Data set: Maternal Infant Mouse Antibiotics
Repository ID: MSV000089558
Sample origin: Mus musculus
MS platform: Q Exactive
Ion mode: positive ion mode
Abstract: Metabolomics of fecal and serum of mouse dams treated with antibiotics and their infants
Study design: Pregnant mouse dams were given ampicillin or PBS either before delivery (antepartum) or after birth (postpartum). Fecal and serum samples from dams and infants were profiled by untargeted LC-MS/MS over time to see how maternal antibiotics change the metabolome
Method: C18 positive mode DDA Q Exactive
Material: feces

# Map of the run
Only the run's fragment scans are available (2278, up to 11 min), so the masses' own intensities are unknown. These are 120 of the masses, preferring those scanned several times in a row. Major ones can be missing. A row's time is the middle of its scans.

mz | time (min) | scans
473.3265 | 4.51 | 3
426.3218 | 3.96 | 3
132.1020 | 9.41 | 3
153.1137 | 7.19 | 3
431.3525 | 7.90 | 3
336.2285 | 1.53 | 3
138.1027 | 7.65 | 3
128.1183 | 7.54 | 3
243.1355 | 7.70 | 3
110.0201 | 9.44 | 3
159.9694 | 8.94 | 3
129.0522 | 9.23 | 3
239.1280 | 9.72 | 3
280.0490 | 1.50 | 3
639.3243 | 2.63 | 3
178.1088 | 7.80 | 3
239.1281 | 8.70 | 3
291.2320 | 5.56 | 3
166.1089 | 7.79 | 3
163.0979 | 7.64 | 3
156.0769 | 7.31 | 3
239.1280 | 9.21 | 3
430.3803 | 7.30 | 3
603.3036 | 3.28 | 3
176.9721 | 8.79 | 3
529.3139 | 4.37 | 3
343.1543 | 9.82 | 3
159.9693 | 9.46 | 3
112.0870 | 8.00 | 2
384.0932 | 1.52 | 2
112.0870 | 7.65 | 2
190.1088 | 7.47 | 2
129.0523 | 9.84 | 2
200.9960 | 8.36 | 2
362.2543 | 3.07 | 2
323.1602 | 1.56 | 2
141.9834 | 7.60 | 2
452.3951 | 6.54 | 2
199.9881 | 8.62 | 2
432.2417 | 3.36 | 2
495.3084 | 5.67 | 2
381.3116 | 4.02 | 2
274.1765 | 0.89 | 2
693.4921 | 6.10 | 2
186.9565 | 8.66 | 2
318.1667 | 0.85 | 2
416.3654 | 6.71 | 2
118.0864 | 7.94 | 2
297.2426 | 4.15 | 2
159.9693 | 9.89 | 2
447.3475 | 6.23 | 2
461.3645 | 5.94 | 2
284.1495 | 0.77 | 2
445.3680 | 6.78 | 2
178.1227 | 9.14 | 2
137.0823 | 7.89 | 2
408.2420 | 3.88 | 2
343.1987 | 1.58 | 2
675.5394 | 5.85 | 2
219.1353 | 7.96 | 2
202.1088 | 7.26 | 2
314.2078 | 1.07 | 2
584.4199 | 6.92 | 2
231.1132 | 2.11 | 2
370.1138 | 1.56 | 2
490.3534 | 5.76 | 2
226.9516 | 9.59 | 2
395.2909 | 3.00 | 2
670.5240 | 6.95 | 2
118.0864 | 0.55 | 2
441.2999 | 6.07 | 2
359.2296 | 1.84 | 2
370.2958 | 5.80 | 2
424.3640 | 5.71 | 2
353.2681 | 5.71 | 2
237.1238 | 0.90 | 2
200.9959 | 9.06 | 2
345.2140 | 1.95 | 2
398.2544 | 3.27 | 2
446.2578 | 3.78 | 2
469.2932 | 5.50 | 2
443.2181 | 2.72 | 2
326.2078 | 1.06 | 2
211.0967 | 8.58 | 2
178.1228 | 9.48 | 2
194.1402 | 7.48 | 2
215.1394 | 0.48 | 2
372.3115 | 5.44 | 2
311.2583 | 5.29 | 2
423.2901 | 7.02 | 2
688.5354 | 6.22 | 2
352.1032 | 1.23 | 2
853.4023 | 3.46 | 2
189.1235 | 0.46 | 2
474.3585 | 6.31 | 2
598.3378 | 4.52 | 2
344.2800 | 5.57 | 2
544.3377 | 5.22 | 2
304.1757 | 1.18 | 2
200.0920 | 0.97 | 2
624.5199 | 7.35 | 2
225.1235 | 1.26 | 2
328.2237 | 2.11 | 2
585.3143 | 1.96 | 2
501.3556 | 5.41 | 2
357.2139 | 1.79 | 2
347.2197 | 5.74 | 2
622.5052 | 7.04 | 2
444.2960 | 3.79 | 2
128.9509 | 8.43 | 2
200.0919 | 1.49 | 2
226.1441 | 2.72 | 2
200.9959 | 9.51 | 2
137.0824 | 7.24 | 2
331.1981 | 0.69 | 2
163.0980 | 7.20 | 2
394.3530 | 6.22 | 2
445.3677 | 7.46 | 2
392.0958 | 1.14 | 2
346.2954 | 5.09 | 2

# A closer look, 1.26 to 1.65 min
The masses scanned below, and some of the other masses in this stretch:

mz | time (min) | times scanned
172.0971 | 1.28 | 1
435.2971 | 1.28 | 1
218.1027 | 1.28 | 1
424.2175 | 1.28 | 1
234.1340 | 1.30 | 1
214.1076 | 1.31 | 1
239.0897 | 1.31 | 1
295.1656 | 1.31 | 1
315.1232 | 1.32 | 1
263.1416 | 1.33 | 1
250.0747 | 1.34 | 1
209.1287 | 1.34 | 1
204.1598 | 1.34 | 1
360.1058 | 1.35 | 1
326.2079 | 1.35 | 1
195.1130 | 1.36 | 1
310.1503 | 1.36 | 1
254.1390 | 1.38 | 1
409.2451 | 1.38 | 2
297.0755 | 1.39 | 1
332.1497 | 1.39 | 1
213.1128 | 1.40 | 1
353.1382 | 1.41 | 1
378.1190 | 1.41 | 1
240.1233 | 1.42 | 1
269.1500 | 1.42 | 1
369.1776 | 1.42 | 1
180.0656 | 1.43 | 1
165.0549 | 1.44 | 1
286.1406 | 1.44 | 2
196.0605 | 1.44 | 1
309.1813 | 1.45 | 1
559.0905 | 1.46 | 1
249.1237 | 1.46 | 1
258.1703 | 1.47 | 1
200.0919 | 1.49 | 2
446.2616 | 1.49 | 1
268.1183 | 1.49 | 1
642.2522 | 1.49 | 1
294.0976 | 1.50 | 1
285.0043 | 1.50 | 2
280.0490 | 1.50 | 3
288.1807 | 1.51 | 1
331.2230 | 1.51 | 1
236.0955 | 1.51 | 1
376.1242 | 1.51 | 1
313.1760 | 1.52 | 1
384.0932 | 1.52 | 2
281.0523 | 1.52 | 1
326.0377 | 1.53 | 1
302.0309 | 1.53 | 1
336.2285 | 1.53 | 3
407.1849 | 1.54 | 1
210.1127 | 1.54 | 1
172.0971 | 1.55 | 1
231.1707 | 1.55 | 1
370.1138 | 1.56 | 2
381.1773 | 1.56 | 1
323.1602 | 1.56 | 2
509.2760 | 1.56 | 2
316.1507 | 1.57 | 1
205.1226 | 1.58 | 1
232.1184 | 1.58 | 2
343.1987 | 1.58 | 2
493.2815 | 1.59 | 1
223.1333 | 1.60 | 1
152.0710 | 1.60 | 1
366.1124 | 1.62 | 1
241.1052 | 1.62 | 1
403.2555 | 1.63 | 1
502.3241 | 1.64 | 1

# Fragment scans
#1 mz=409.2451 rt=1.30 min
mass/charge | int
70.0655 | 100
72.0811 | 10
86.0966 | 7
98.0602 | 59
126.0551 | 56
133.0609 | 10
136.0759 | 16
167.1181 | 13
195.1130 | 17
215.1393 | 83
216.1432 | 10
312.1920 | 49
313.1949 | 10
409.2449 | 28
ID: Likely formula C20H32N4O5 ([M+H]+, ion C20H33N4O5+).
Candidates for C20H32N4O5 [M+H]+, with the chance of each:
  CC(C)C(NC(=O)C1CCCN1C(=O)C1CCCN1C(=O)C1CCCN1)C(=O)O (in silico), p=0.22
  not listed, p=0.78
Fragment ions:
  70.0655 C4H8N+
  72.0811 C4H10N+
  86.0966 C5H12N+
  98.0602 C5H8NO+
  126.0551 C6H8NO2+
  133.0609 C4H9N2O3+
  136.0759 C8H10NO+
  167.1181 C9H15N2O+
  195.1130 C10H15N2O2+
  215.1393 C10H19N2O3+
  312.1920 C15H26N3O4+ (loss of C5H7NO)
  409.2449 precursor

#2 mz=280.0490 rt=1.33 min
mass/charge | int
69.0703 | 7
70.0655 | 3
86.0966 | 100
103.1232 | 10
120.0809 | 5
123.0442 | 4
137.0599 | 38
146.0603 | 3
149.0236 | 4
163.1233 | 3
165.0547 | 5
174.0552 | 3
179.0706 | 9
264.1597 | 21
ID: Ion formula probably C9H14NO7S+. This scan alone may not settle the call.
Fragment ions:
  69.0703 C5H9+
  123.0442 C7H7O2+
  137.0599 C8H9O2+

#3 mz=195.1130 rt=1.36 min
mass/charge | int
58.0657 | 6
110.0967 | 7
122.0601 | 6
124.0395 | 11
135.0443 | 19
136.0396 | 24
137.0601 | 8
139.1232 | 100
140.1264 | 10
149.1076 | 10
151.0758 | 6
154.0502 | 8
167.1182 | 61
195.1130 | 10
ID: Tentatively O=C1C2CCCN2C(=O)C2CCCN12 or a related isomer (C10H14N2O2, [M+H]+).
Fragment ions:
  58.0657 C3H8N+
  110.0967 C7H12N+ (loss of C3H3NO2)
  122.0601 C7H8NO+ (loss of C3H7NO)
  124.0395 C6H6NO2+ (loss of C4H9N)
  135.0443 C8H7O2+ (loss of C2H8N2)
  136.0396 C7H6NO2+ (loss of C3H9N)
  137.0601 C8H9O2+ (loss of C2H6N2)
  139.1232 C8H15N2+ (loss of C2O2)
  149.1076 C9H13N2+ (loss of CH2O2)
  151.0758 C9H11O2+ (loss of CH4N2)
  167.1182 C9H15N2O+ (loss of CO)
  195.1130 precursor

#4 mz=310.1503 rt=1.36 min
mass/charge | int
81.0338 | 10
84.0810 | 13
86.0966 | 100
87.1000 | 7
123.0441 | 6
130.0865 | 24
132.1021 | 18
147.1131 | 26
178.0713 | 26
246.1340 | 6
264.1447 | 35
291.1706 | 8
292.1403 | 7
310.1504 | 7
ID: Likely formula C12H23NO8 ([M+H]+, ion C12H24NO8+).
Candidates for C12H23NO8 [M+H]+, with the chance of each:
  CCC(C)C(NC(=O)C(O)C(O)C(O)C(O)CO)C(=O)O (in silico), p=0.16
  CC(C)CC(NC(=O)C(O)C(O)C(O)C(O)CO)C(=O)O, p=0.12
  not listed, p=0.72
Fragment ions:
  81.0338 C5H5O+
  84.0810 C5H10N+
  86.0966 C5H12N+
  123.0441 C7H7O2+
  130.0865 C6H12NO2+
  132.1021 C6H14NO2+
  178.0713 C6H12NO5+
  246.1340 C11H20NO5+ (loss of CH2O2 + H2O)
  264.1447 C11H22NO6+ (loss of CH2O2)
  292.1403 C12H22NO7+ (loss of H2O)
  310.1504 precursor

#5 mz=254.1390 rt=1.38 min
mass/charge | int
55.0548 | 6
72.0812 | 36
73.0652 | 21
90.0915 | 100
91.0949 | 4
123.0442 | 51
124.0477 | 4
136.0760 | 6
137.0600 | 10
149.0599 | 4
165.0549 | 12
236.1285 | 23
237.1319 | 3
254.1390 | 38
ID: The ion is C13H20NO4+. Likely class: Phenols.
Fragment ions:
  55.0548 C4H7+
  72.0812 C4H10N+
  73.0652 C4H9O+
  90.0915 C4H12NO+
  123.0442 C7H7O2+
  136.0760 C8H10NO+
  137.0600 C8H9O2+
  165.0549 C9H9O3+ (loss of C4H11NO)
  236.1285 C13H18NO3+ (loss of H2O)
  254.1390 precursor

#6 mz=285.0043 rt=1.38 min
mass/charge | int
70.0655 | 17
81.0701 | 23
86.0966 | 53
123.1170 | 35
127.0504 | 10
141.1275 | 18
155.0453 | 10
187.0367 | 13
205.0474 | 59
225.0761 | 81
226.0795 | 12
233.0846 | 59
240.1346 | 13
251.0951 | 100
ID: Precursor loses SO3 to 205.0474. Fragments with one fitting formula: 127.0504 C5H7N2O2+, 81.0701 C6H9+, 70.0655 C4H8N+.

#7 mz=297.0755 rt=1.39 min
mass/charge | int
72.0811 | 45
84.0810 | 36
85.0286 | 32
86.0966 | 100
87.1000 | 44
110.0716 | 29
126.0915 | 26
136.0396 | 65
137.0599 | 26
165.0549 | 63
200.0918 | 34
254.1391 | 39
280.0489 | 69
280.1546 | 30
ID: Precursor loses NH3 to 280.0489. Ranked ion formulas (unconfirmed): C9H17N2O7S+ 0.61. Assuming C9H17N2O7S+: assigned ions: 280.0489 C9H14NO7S+, 200.0918 C9H14NO4+, 137.0599 C8H9O2+, 136.0396 C7H6NO2+, 126.0915 C7H12NO+, 86.0966 C5H12N+, 85.0286 C4H5O2+, 84.0810 C5H10N+, 72.0811 C4H10N+.

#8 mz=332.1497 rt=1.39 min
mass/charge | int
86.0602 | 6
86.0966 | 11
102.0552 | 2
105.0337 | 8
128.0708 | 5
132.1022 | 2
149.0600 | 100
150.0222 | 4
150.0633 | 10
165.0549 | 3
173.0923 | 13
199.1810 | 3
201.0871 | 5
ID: Likely Diethylene glycol dibenzoate, O=C(OCCOCCOC(=O)c1ccccc1)c1ccccc1 or a close isomer (C18H18O5, [M+NH4]+). Likely class: Benzene and substituted derivatives.
Candidates for C18H18O5 [M+NH4]+, with the chance of each:
  Diethylene glycol dibenzoate, O=C(OCCOCCOC(=O)c1ccccc1)c1ccccc1, p=0.46
  not listed, p=0.54
Fragment ions:
  105.0337 C7H5O+
  149.0600 C9H9O2+

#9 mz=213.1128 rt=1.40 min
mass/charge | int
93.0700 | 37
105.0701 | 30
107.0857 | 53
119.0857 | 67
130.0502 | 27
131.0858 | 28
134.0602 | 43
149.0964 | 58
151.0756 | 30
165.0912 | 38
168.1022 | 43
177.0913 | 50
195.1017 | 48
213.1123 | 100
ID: Precursor loses H2O to 195.1017, 2 H2O to 177.0913, CH2O2 + H2O to 149.0964. Fragments with one fitting formula: 168.1022 C9H14NO2+, 165.0912 C10H13O2+, 151.0756 C9H11O2+, 149.0964 C10H13O+, 119.0857 C9H11+, 107.0857 C8H11+, 105.0701 C8H9+, 93.0700 C7H9+.

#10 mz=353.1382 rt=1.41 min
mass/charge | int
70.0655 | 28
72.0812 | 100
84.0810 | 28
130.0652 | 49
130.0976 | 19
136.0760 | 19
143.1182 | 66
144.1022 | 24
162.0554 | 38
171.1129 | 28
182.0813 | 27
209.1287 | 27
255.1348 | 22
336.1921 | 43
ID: Fragments with one fitting formula: 171.1129 C8H15N2O2+, 144.1022 C7H14NO2+, 143.1182 C7H15N2O+, 136.0760 C8H10NO+, 130.0976 C5H12N3O+, 130.0652 C9H8N+, 84.0810 C5H10N+, 72.0812 C4H10N+, 70.0655 C4H8N+. Ranked ion formulas (unconfirmed): C13H25N2O7S+ 0.17.

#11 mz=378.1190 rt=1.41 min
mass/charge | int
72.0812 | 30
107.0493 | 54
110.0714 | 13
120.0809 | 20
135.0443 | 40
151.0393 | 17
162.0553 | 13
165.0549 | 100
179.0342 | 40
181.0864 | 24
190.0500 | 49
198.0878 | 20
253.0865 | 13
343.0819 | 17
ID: Likely formula C18H19NO8 ([M+H]+, ion C18H20NO8+).
Fragment ions:
  72.0812 C4H10N+
  107.0493 C7H7O+
  120.0809 C8H10N+
  135.0443 C8H7O2+
  151.0393 C8H7O3+
  162.0553 C9H8NO2+
  165.0549 C9H9O3+
  179.0342 C9H7O4+
  181.0864 C10H13O3+
  190.0500 C10H8NO3+
  253.0865 C16H13O3+
  343.0819 C18H15O7+ (loss of H2O + NH3)

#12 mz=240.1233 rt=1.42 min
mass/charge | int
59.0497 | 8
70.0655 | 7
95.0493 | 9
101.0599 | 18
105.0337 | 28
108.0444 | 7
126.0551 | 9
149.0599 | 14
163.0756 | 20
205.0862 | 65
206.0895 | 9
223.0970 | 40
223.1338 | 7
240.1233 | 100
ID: The ion is C12H18NO4+.
Fragment ions:
  59.0497 C3H7O+
  95.0493 C6H7O+
  101.0599 C5H9O2+
  105.0337 C7H5O+
  149.0599 C9H9O2+ (loss of C3H9NO2)
  163.0756 C10H11O2+ (loss of C2H7NO2)
  205.0862 C12H13O3+ (loss of H2O + NH3)
  223.0970 C12H15O4+ (loss of NH3)
  240.1233 precursor

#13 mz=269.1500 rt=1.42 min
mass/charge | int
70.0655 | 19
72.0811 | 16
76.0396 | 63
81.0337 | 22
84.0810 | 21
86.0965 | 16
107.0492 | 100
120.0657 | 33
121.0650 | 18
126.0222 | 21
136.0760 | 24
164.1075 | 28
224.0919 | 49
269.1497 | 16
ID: Ion formula probably C13H21N2O4+. This spectrum alone may not be enough to confirm it.
Fragment ions:
  70.0655 C4H8N+
  72.0811 C4H10N+
  76.0396 C2H6NO2+
  81.0337 C5H5O+
  84.0810 C5H10N+
  86.0965 C5H12N+
  107.0492 C7H7O+
  120.0657 C4H10NO3+
  121.0650 C8H9O+
  136.0760 C8H10NO+
  164.1075 C10H14NO+
  224.0919 C11H14NO4+ (loss of C2H7N)
  269.1497 precursor

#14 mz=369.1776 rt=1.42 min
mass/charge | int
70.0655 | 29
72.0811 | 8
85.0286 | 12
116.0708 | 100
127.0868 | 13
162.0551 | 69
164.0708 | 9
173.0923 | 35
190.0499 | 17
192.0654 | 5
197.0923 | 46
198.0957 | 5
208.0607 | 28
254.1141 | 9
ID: Ion formula probably C16H25N4O6+.
Fragment ions:
  70.0655 C4H8N+
  72.0811 C4H10N+
  85.0286 C4H5O2+
  116.0708 C5H10NO2+
  127.0868 C6H11N2O+
  162.0551 C9H8NO2+
  164.0708 C9H10NO2+
  173.0923 C7H13N2O3+
  190.0499 C10H8NO3+
  192.0654 C10H10NO3+
  197.0923 C9H13N2O3+
  208.0607 C10H10NO4+
  254.1141 C11H16N3O4+

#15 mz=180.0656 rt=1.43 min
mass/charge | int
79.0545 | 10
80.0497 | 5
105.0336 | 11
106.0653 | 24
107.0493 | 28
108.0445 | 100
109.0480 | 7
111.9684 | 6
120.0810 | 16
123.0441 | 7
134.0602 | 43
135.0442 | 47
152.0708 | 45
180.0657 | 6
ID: The ion is C9H10NO3+.
Candidates, with the chance of each:
  2-[2-formyl-5-(hydroxymethyl)pyrrol-1-yl]propanoic acid, CC(C(=O)O)n1c(C=O)ccc1CO as [M+H-H2O]+ (in silico), p=0.12
  CC1C(=O)OCc2ccc(C=O)n21 as [M+H]+, p=0.08
  not listed, p=0.80
Fragment ions:
  79.0545 C6H7+
  80.0497 C5H6N+
  105.0336 C7H5O+ (loss of C2H5NO2)
  106.0653 C7H8N+ (loss of C2H2O3)
  107.0493 C7H7O+ (loss of C2H3NO2)
  108.0445 C6H6NO+ (loss of C3H4O2)
  123.0441 C7H7O2+ (loss of C2H3NO)
  134.0602 C8H8NO+ (loss of CH2O2)
  135.0442 C8H7O2+ (loss of CH3NO)
  152.0708 C8H10NO2+ (loss of CO)
  180.0657 precursor

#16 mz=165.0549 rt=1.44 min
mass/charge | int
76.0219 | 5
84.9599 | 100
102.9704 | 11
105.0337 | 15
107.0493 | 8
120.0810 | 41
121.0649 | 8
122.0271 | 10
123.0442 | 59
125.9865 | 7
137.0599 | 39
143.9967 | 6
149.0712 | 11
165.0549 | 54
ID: Precursor loses CO to 137.0599, C2H2O to 123.0442, C2H4O2 to 105.0337. Fragments with one fitting formula: 137.0599 C8H9O2+, 123.0442 C7H7O2+, 121.0649 C8H9O+, 107.0493 C7H7O+.

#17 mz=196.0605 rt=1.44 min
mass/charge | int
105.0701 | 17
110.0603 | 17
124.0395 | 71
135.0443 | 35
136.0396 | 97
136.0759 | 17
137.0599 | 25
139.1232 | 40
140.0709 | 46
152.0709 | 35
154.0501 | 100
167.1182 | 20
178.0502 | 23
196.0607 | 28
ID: Likely formula C9H9NO4 ([M+H]+, ion C9H10NO4+).
Candidates for C9H9NO4 [M+H]+, with the chance of each:
  N-Acetyl Mesalazine, CC(=O)Nc1ccc(O)c(C(=O)O)c1, p=0.20
  3-Acetamido-4-hydroxybenzoic acid, CC(=O)Nc1cc(C(=O)O)ccc1O, p=0.06
  not listed, p=0.74
Fragment ions:
  105.0701 C8H9+ (loss of CHNO4)
  110.0603 C6H8NO+ (loss of C3H2O3)
  124.0395 C6H6NO2+ (loss of C3H4O2)
  135.0443 C8H7O2+ (loss of CH3NO2)
  136.0396 C7H6NO2+ (loss of C2H4O2)
  137.0599 C8H9O2+ (loss of CHNO2)
  140.0709 C7H10NO2+ (loss of C2O2)
  152.0709 C8H10NO2+ (loss of CO2)
  154.0501 C7H8NO3+ (loss of C2H2O)
  178.0502 C9H8NO3+ (loss of H2O)
  196.0607 precursor

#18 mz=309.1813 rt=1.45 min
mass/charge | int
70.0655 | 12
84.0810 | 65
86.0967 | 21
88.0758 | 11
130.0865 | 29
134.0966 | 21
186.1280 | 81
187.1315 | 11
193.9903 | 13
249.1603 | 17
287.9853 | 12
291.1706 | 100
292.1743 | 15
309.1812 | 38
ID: Likely formula C16H24N2O4 ([M+H]+, ion C16H25N2O4+).
Fragment ions:
  70.0655 C4H8N+
  84.0810 C5H10N+
  86.0967 C5H12N+
  88.0758 C4H10NO+
  130.0865 C6H12NO2+
  134.0966 C9H12N+
  186.1280 C13H16N+
  249.1603 C14H21N2O2+ (loss of C2H4O2)
  291.1706 C16H23N2O3+ (loss of H2O)
  309.1812 precursor

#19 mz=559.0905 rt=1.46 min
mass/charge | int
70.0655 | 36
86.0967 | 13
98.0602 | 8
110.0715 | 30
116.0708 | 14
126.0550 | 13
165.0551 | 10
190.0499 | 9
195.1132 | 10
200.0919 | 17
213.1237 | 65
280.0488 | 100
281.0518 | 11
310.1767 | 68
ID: The ion at 280.0488 would be the monomer if this is a proton-bound dimer. Fragments with one fitting formula: 126.0550 C6H8NO2+, 116.0708 C5H10NO2+, 110.0715 C5H8N3+, 98.0602 C5H8NO+, 86.0967 C5H12N+, 70.0655 C4H8N+.

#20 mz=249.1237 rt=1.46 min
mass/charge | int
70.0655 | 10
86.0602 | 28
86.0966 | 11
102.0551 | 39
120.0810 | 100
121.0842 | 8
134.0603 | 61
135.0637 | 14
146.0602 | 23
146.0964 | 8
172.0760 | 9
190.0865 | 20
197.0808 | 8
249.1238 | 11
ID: Likely formula C13H16N2O3 ([M+H]+, ion C13H17N2O3+).
Fragment ions:
  70.0655 C4H8N+
  86.0602 C4H8NO+
  86.0966 C5H12N+
  102.0551 C4H8NO2+
  120.0810 C8H10N+
  134.0603 C8H8NO+
  146.0602 C9H8NO+
  146.0964 C10H12N+
  172.0760 C11H10NO+ (loss of C2H7NO2)
  190.0865 C11H12NO2+ (loss of C2H5NO)
  249.1238 precursor

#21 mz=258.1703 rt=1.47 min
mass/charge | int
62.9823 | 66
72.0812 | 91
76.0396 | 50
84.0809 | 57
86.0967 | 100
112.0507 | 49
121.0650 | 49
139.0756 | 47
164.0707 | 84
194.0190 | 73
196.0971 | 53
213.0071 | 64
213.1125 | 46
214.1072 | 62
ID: Likely formula C13H23NO4 ([M+H]+, ion C13H24NO4+).
Fragment ions:
  72.0812 C4H10N+
  76.0396 C2H6NO2+
  84.0809 C5H10N+
  86.0967 C5H12N+
  121.0650 C8H9O+
  139.0756 C8H11O2+
  196.0971 C10H14NO3+
  213.1125 C11H17O4+ (loss of C2H7N)
  214.1072 C10H16NO4+ (loss of C3H8)

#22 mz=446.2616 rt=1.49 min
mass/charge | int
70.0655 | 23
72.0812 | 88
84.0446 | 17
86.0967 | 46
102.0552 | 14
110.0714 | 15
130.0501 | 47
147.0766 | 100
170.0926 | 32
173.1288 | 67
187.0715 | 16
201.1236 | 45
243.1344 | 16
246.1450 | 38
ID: Likely formula C19H35N5O7 ([M+H]+, ion C19H36N5O7+). This scan alone may not settle the call.
Fragment ions:
  70.0655 C4H8N+
  72.0812 C4H10N+
  84.0446 C4H6NO+
  86.0967 C5H12N+
  102.0552 C4H8NO2+
  110.0714 C5H8N3+
  130.0501 C5H8NO3+
  147.0766 C5H11N2O3+
  170.0926 C7H12N3O2+
  173.1288 C8H17N2O2+
  187.0715 C7H11N2O4+
  201.1236 C9H17N2O3+
  243.1344 C11H19N2O4+
  246.1450 C10H20N3O4+

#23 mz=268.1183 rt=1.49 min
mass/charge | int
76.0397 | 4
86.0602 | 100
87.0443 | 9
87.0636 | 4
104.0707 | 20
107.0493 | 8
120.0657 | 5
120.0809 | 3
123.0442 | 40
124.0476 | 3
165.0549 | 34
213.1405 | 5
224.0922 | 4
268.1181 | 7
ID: The ion is C13H18NO5+.
Fragment ions:
  76.0397 C2H6NO2+
  86.0602 C4H8NO+
  87.0443 C4H7O2+
  104.0707 C4H10NO2+
  107.0493 C7H7O+
  120.0657 C4H10NO3+
  123.0442 C7H7O2+
  165.0549 C9H9O3+
  224.0922 C11H14NO4+ (loss of C2H4O)
  268.1181 precursor

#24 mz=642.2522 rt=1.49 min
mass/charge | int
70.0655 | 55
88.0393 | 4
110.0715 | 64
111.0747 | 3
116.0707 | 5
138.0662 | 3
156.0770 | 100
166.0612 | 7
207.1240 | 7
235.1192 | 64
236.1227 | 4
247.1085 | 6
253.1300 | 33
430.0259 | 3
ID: The ion is C29H36N7O10+.
Fragment ions:
  70.0655 C4H8N+
  110.0715 C5H8N3+
  116.0707 C5H10NO2+
  156.0770 C6H10N3O2+
  166.0612 C7H8N3O2+
  207.1240 C10H15N4O+
  235.1192 C11H15N4O2+
  247.1085 C13H15N2O3+
  253.1300 C11H17N4O3+

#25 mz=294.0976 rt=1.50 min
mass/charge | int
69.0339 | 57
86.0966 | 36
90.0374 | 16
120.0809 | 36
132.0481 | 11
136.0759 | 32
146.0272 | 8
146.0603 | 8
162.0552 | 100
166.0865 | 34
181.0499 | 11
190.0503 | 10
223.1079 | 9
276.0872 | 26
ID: The ion is C14H16NO6+.
Fragment ions:
  69.0339 C4H5O+
  120.0809 C8H10N+
  136.0759 C8H10NO+
  146.0603 C9H8NO+
  162.0552 C9H8NO2+
  166.0865 C9H12NO2+
  181.0499 C9H9O4+
  190.0503 C10H8NO3+
  276.0872 C14H14NO5+ (loss of H2O)

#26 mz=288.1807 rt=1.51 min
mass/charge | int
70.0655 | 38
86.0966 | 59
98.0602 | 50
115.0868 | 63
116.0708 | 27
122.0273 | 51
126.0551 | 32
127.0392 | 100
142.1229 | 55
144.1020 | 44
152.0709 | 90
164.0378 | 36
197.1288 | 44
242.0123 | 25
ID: Ion formula probably C14H26NO5+.
Fragment ions:
  70.0655 C4H8N+
  86.0966 C5H12N+
  98.0602 C5H8NO+
  116.0708 C5H10NO2+
  126.0551 C6H8NO2+
  127.0392 C6H7O3+
  142.1229 C8H16NO+
  144.1020 C7H14NO2+
  152.0709 C8H10NO2+

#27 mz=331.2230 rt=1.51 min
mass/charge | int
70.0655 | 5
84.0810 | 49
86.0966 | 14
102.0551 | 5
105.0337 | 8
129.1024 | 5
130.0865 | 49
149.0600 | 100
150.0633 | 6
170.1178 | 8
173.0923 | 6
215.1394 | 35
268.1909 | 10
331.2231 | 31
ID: Ion formula probably C16H31N2O5+. This spectrum alone may not be enough to confirm it.
Candidates for C16H30N2O5 [M+H]+, with the chance of each:
  NC(CCCCNC(=O)CCCCCCCCC(=O)O)C(=O)O (in silico), p=0.08
  NCCCCC(NC(=O)CCCCCCCCC(=O)O)C(=O)O (in silico), p=0.05
  not listed, p=0.87
Fragment ions:
  70.0655 C4H8N+
  84.0810 C5H10N+
  86.0966 C5H12N+
  102.0551 C4H8NO2+
  105.0337 C7H5O+
  129.1024 C6H13N2O+
  130.0865 C6H12NO2+
  149.0600 C9H9O2+
  170.1178 C9H16NO2+
  173.0923 C7H13N2O3+
  215.1394 C10H19N2O3+
  268.1909 C15H26NO3+ (loss of CH5NO2)
  331.2231 precursor

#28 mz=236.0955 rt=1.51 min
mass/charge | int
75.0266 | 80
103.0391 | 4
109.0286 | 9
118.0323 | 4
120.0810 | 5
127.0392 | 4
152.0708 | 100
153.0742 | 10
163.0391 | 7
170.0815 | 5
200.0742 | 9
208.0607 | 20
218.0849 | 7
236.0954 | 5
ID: Likely formula C9H17NO4S ([M+H]+, ion C9H18NO4S+).
Candidates for C9H17NO4S [M+H]+, with the chance of each:
  CSCCNC(=O)CC(C)(O)CC(=O)O (in silico), p=0.12
  not listed, p=0.88
Fragment ions:
  75.0266 C3H7S+
  109.0286 C6H5O2+
  118.0323 C4H8NOS+
  120.0810 C8H10N+
  127.0392 C6H7O3+
  152.0708 C8H10NO2+
  170.0815 C8H12NO3+
  200.0742 C9H14NO2S+ (loss of 2 H2O)
  218.0849 C9H16NO3S+ (loss of H2O)
  236.0954 precursor

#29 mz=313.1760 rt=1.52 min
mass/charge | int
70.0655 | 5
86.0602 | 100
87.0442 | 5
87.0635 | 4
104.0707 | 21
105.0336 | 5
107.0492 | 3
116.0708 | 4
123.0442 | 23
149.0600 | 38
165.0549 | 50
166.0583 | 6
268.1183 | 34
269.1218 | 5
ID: Likely formula C15H21NO5 ([M+NH4]+, ion C15H25N2O5+).
Fragment ions:
  70.0655 C4H8N+
  86.0602 C4H8NO+
  87.0442 C4H7O2+
  104.0707 C4H10NO2+
  105.0336 C7H5O+
  123.0442 C7H7O2+
  149.0600 C9H9O2+
  165.0549 C9H9O3+
  268.1183 C13H18NO5+ (loss of C2H7N)

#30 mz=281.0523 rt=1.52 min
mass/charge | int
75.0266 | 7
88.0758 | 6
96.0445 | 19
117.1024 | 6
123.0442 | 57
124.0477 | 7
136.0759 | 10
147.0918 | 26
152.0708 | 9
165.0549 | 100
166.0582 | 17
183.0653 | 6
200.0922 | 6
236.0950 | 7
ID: Fragments with one fitting formula: 123.0442 C7H7O2+, 117.1024 C5H13N2O+, 96.0445 C5H6NO+, 88.0758 C4H10NO+.

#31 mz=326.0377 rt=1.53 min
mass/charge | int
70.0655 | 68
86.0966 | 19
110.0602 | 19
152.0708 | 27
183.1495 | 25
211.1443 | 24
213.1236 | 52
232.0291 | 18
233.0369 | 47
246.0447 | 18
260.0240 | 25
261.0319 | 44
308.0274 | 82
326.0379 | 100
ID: [M+H]+ of C11H11N5O3S2; best candidate, uncertain: Urothion, CSc1c(C(O)CO)sc2nc3nc(N)[nH]c(=O)c3nc12.
Candidates for C11H11N5O3S2 [M+H]+, with the chance of each:
  Urothion, CSc1c(C(O)CO)sc2nc3nc(N)[nH]c(=O)c3nc12, p=0.67
  not listed, p=0.33
Fragment ions:
  70.0655 C4H8N+
  110.0602 C6H8NO+
  152.0708 C8H10NO2+
  232.0291 C9H6N5OS+ (loss of C2H6O2S)
  233.0369 C9H7N5OS+•
  246.0447 C10H8N5OS+ (loss of CH4O2S)
  260.0240 C10H6N5O2S+
  261.0319 C10H7N5O2S+•
  308.0274 C11H10N5O2S2+ (loss of H2O)
  326.0379 precursor

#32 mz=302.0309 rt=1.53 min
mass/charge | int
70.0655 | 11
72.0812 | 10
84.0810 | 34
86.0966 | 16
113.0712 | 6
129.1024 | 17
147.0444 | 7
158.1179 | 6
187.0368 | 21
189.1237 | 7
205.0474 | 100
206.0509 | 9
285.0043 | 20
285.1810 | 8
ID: Precursor loses NH3 to 285.0043. Fragments with one fitting formula: 86.0966 C5H12N+, 84.0810 C5H10N+, 72.0812 C4H10N+, 70.0655 C4H8N+. Ranked ion formulas (unconfirmed): C9H13NNaO7S+ 0.21.

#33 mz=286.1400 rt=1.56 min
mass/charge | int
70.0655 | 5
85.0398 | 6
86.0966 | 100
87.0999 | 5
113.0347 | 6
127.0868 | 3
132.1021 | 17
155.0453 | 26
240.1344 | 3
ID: Likely formula C12H19N3O5 ([M+H]+, ion C12H20N3O5+).
Candidates for C12H19N3O5 [M+H]+, with the chance of each:
  CC(C)CC(NC(=O)CCC1NC(=O)NC1=O)C(=O)O, p=0.26
  not listed, p=0.74
Fragment ions:
  70.0655 C4H8N+
  85.0398 C3H5N2O+
  86.0966 C5H12N+
  113.0347 C4H5N2O2+
  132.1021 C6H14NO2+
  155.0453 C6H7N2O3+

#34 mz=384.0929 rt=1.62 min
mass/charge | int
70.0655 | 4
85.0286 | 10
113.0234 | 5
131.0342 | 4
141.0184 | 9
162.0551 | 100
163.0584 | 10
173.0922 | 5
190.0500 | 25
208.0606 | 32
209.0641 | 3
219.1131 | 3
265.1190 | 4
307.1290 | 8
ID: Likely formula C16H17NO10 ([M+H]+, ion C16H18NO10+).
Fragment ions:
  70.0655 C4H8N+
  85.0286 C4H5O2+
  113.0234 C5H5O3+
  131.0342 C5H7O4+
  141.0184 C6H5O4+
  162.0551 C9H8NO2+
  190.0500 C10H8NO3+
  208.0606 C10H10NO4+

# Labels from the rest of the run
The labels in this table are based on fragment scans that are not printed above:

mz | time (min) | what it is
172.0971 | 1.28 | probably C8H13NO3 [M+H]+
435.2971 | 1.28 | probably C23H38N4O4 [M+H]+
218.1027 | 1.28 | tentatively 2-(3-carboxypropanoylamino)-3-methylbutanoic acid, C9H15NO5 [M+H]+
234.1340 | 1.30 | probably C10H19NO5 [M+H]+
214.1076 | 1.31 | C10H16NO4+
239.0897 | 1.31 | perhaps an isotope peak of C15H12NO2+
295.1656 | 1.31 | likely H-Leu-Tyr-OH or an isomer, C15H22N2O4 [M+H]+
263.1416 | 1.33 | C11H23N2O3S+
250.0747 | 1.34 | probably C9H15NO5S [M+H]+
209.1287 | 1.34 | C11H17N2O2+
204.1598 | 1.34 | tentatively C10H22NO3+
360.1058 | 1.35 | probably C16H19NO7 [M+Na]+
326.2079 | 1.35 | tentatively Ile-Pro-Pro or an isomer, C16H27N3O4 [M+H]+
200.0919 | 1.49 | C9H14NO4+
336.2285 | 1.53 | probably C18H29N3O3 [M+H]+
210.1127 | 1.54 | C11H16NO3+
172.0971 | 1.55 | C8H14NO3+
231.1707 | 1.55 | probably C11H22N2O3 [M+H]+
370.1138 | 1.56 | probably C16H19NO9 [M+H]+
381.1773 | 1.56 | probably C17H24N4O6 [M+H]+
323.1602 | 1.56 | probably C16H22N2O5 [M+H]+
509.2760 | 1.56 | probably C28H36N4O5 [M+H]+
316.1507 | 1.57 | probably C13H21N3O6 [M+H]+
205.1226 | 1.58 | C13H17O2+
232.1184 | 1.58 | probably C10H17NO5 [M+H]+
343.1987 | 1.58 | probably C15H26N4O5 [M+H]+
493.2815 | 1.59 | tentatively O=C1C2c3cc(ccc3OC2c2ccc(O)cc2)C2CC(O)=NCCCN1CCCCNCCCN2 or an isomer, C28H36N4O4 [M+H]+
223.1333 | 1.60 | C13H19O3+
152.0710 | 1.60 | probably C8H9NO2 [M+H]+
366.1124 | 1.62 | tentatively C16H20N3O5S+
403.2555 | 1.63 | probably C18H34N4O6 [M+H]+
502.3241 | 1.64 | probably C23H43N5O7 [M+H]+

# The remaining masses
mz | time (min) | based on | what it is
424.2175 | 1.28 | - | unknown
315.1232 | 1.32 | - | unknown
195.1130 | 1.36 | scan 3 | tentatively O=C1C2CCCN2C(=O)C2CCCN12 or an isomer, C10H14N2O2 [M+H]+
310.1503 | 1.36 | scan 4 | probably C12H23NO8 [M+H]+
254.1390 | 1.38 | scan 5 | C13H20NO4+
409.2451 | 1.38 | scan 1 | probably C20H32N4O5 [M+H]+
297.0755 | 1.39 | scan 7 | unknown
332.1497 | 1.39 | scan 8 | likely Diethylene glycol dibenzoate or an isomer, C18H18O5 [M+NH4]+, usually a lab contaminant
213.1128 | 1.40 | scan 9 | unknown
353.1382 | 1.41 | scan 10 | unknown
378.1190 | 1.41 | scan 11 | probably C18H19NO8 [M+H]+
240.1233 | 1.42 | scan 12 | C12H18NO4+
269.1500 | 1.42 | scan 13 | tentatively C13H21N2O4+
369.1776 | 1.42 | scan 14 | tentatively C16H25N4O6+
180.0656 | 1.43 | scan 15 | C9H10NO3+
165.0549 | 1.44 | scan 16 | unknown
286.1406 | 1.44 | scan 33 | probably C12H19N3O5 [M+H]+
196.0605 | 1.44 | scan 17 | probably C9H9NO4 [M+H]+
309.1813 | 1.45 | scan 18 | probably C16H24N2O4 [M+H]+
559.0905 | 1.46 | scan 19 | unknown
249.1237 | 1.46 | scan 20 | probably C13H16N2O3 [M+H]+
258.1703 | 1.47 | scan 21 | probably C13H23NO4 [M+H]+
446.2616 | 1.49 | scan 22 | probably C19H35N5O7 [M+H]+
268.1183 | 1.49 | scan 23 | C13H18NO5+
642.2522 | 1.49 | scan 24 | C29H36N7O10+
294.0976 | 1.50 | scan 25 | C14H16NO6+
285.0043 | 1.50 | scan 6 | unknown
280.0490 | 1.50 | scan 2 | tentatively C9H14NO7S+
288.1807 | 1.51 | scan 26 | tentatively C14H26NO5+
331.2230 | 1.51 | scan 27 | tentatively C16H31N2O5+
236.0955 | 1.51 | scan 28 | probably C9H17NO4S [M+H]+
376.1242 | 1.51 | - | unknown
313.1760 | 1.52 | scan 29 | probably C15H21NO5 [M+NH4]+
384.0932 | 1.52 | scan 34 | probably C16H17NO10 [M+H]+
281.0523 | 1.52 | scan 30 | unknown
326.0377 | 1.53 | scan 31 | tentatively Urothion, C11H11N5O3S2 [M+H]+
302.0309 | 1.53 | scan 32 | unknown
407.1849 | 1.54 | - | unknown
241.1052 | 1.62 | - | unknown